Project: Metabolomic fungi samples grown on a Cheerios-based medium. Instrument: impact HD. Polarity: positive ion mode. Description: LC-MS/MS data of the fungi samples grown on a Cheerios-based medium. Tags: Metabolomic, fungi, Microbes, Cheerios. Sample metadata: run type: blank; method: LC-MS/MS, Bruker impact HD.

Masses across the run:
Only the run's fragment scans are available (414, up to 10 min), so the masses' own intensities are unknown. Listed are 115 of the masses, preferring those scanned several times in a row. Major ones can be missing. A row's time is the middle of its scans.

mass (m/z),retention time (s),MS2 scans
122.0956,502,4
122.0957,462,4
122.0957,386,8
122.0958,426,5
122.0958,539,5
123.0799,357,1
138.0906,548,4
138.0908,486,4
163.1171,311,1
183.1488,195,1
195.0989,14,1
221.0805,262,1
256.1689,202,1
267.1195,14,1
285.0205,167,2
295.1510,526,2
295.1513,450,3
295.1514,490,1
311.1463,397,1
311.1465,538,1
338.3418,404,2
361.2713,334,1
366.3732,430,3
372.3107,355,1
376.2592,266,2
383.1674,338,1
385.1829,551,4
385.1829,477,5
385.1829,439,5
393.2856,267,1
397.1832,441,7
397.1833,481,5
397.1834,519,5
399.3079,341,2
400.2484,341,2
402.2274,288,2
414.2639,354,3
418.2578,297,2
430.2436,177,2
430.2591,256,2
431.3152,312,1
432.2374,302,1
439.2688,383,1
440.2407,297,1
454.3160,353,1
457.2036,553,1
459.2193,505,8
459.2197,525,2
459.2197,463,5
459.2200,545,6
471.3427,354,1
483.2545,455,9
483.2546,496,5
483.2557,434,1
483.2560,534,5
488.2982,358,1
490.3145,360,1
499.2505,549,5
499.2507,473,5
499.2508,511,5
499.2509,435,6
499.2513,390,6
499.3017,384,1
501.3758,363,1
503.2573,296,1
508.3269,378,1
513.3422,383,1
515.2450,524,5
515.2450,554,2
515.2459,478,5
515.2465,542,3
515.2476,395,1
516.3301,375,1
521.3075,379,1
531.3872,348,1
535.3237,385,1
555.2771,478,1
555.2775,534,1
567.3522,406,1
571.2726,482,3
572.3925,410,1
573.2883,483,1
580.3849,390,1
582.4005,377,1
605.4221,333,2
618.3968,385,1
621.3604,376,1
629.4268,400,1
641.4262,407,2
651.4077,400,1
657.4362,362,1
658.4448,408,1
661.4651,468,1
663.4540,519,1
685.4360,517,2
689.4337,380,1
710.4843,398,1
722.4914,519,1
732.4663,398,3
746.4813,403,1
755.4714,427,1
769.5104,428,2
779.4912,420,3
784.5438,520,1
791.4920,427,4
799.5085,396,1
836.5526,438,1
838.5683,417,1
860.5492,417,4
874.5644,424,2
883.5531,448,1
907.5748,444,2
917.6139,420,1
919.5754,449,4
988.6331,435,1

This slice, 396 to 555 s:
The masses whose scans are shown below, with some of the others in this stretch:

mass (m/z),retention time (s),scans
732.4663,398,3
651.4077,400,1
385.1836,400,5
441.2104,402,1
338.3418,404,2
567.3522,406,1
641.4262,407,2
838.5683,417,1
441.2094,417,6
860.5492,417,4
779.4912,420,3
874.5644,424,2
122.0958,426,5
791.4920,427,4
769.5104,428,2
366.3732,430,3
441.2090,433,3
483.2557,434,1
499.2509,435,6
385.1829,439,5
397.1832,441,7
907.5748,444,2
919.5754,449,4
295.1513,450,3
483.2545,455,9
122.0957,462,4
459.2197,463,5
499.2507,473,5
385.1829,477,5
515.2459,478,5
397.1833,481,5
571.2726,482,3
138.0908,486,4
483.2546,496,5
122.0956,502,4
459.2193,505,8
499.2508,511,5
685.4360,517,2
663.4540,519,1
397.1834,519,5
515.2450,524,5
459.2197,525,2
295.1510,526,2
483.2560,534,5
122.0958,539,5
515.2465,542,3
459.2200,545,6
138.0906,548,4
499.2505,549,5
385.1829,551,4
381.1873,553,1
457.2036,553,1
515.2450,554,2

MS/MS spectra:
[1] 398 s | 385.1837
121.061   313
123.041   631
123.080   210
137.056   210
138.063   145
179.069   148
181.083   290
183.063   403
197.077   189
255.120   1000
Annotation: Ion formula probably C19H29O8+. A better scan would help confirm this. Much of the strong signal is not assigned to this ion.

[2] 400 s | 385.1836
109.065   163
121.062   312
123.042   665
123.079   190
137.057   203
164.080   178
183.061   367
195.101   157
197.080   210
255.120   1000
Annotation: Ion formula probably C19H29O8+. A better scan would help confirm this. Much of the strong signal is not assigned to this ion.

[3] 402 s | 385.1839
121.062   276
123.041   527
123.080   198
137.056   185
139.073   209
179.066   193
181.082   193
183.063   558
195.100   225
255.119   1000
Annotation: Tentative formulas, best first: C17H30NaO8+ 0.09.

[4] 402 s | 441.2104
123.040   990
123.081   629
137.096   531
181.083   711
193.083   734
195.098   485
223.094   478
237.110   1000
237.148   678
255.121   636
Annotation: Ion C20H34NaO9+, likely [M+Na]+ of C20H34O9; structure open. A better scan would help confirm this. Confidence 0.81.

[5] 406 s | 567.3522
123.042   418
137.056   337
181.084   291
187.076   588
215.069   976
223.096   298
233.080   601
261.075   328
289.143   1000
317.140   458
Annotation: Ion formula probably C31H51O9+. Confidence 0.58.

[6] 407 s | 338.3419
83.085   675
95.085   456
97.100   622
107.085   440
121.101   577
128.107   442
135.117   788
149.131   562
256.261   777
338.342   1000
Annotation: Assigned ions: 256.261 C16H34NO+, 135.117 C10H15+, 83.085 C6H11+. Ion C22H44NO+, likely [M+H]+ of C22H43NO; structure open. Confidence 0.95.

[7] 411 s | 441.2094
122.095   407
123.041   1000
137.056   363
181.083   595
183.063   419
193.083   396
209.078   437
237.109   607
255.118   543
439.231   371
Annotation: Ion C20H34NaO9+, likely [M+Na]+ of C20H34O9; structure open. A better scan would help confirm this. Confidence 0.81.

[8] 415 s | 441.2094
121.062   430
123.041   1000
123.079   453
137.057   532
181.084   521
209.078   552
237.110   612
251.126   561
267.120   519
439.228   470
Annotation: Ion C20H34NaO9+, likely [M+Na]+ of C20H34O9; structure open. A better scan would help confirm this. Confidence 0.78.

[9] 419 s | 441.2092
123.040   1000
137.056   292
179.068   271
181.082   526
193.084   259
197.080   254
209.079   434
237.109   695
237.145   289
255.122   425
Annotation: Ion C20H34NaO9+, likely [M+Na]+ of C20H34O9; structure open. A better scan would help confirm this. Confidence 0.81.

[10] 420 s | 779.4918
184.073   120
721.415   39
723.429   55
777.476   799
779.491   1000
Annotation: Ion formula probably C42H77KO8P+. Another ion of the same compound would help confirm this.

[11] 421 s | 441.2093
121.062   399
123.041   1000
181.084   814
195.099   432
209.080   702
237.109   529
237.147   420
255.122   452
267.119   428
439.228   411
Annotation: Ion C20H34NaO9+, likely [M+Na]+ of C20H34O9; structure open. A better scan would help confirm this. Confidence 0.81.

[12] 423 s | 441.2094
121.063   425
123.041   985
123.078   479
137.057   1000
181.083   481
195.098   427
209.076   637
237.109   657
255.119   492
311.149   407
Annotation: Ion formula probably C22H33O9+. A better scan would help confirm this. Much of the strong signal is not assigned to this ion.

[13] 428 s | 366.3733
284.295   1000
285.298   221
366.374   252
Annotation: Likely N-cyclohexyloctadecanamide, CCCCCCCCCCCCCCCCCC(=O)NC1CCCCC1 or a close isomer (C24H47NO, [M+H]+). Confidence 0.78. Likely class: Fatty Acyls.

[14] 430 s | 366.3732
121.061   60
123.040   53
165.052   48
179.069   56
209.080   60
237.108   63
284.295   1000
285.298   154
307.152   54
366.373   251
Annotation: Likely N-cyclohexyloctadecanamide, CCCCCCCCCCCCCCCCCC(=O)NC1CCCCC1 or a close isomer (C24H47NO, [M+H]+). Confidence 0.72.

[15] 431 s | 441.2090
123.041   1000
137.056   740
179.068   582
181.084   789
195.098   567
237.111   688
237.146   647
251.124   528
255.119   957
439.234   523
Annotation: Ion C20H34NaO9+, likely [M+Na]+ of C20H34O9; structure open. A better scan would help confirm this. Confidence 0.81.

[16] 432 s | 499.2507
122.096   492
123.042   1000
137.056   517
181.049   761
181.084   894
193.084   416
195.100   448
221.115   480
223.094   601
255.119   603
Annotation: Low-mass fragments fit 122.096 C8H12N+. Tentative formulas, best first: C23H40NaO10+ 0.10.

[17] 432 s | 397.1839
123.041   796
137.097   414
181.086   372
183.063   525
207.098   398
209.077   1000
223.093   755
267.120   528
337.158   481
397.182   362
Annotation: Ion formula probably C20H29O8+. A better scan would help confirm this. Much of the strong signal is not assigned to this ion.

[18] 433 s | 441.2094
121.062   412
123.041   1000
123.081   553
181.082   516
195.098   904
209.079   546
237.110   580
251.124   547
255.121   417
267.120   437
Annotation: Ion C20H34NaO9+, likely [M+Na]+ of C20H34O9; structure open. A better scan would help confirm this. Confidence 0.81.

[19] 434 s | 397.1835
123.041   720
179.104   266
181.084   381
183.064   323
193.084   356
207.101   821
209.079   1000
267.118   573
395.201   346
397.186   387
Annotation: Ion C18H30NaO8+, likely [M+Na]+ of C18H30O8; structure open. A better scan would help confirm this. Confidence 0.84.

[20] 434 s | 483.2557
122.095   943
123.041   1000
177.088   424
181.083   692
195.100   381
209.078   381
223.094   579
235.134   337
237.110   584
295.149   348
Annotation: Ion formula probably C23H40NaO9+. A better scan would help confirm this. Confidence 0.71.

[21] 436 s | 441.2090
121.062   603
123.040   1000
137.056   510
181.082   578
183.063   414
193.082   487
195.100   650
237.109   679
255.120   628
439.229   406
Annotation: Ion C20H34NaO9+, likely [M+Na]+ of C20H34O9; structure open. A better scan would help confirm this. Confidence 0.81.

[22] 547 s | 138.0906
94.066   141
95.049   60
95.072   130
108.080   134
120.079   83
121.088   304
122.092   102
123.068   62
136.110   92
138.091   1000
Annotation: Ion C8H12NO+, likely [M+H]+ of C8H11NO; structure open. Confidence 0.91.

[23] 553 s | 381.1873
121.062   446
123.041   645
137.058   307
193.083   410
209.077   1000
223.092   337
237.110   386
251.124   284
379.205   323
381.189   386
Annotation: Tentative formulas, best first: C18H30NaO7+ 0.10.

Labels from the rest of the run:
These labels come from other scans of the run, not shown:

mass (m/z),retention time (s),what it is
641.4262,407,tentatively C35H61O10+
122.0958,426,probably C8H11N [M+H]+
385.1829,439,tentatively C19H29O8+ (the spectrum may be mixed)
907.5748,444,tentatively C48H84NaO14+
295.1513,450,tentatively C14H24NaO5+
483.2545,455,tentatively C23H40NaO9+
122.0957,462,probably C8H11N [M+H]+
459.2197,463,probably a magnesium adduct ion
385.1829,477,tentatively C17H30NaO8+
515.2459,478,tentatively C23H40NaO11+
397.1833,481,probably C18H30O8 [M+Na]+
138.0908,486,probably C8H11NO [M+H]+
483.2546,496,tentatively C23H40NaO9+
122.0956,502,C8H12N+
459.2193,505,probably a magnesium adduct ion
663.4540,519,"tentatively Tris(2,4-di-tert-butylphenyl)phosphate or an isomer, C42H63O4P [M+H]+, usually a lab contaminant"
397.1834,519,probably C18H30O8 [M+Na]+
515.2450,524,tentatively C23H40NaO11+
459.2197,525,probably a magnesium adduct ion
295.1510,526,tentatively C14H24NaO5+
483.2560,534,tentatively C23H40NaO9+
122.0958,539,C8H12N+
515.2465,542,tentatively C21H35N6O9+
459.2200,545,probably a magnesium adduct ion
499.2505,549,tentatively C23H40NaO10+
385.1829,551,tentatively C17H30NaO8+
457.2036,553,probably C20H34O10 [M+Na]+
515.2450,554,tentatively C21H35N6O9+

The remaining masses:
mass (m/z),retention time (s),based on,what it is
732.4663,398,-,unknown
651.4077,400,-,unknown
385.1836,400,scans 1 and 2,tentatively C19H29O8+ (the spectrum may be mixed)
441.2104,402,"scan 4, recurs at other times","probably C20H34O9 [M+Na]+ (perhaps background, or a peak's tail)"
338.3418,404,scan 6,probably C22H43NO [M+H]+
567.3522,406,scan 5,tentatively C31H51O9+
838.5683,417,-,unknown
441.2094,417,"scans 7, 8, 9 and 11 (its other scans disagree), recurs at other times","probably C20H34O9 [M+Na]+ (perhaps background, or a peak's tail)"
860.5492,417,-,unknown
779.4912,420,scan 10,tentatively C42H77KO8P+
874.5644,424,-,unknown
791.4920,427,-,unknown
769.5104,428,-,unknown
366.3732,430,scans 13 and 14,"likely N-cyclohexyloctadecanamide or an isomer, C24H47NO [M+H]+, usually a lab contaminant"
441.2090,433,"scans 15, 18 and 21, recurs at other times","probably C20H34O9 [M+Na]+ (perhaps background, or a peak's tail)"
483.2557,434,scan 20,tentatively C23H40NaO9+
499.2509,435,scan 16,unknown
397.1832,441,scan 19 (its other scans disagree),probably C18H30O8 [M+Na]+
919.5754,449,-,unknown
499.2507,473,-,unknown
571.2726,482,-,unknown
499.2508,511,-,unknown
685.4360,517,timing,"probably [M+Na]+ of the molecule that gives 663.4540 (tentatively Tris(2,4-di-tert-butylphenyl)phosphate or an isomer), usually a lab contaminant"
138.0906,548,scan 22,probably C8H11NO [M+H]+
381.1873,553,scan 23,unknown

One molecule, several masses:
- At 519 s, 2 masses probably come from one molecule, tentatively Tris(2,4-di-tert-butylphenyl)phosphate or an isomer (C42H63O4P), usually a lab contaminant: 663.4540 [M+H]+ and 685.4360 [M+Na]+.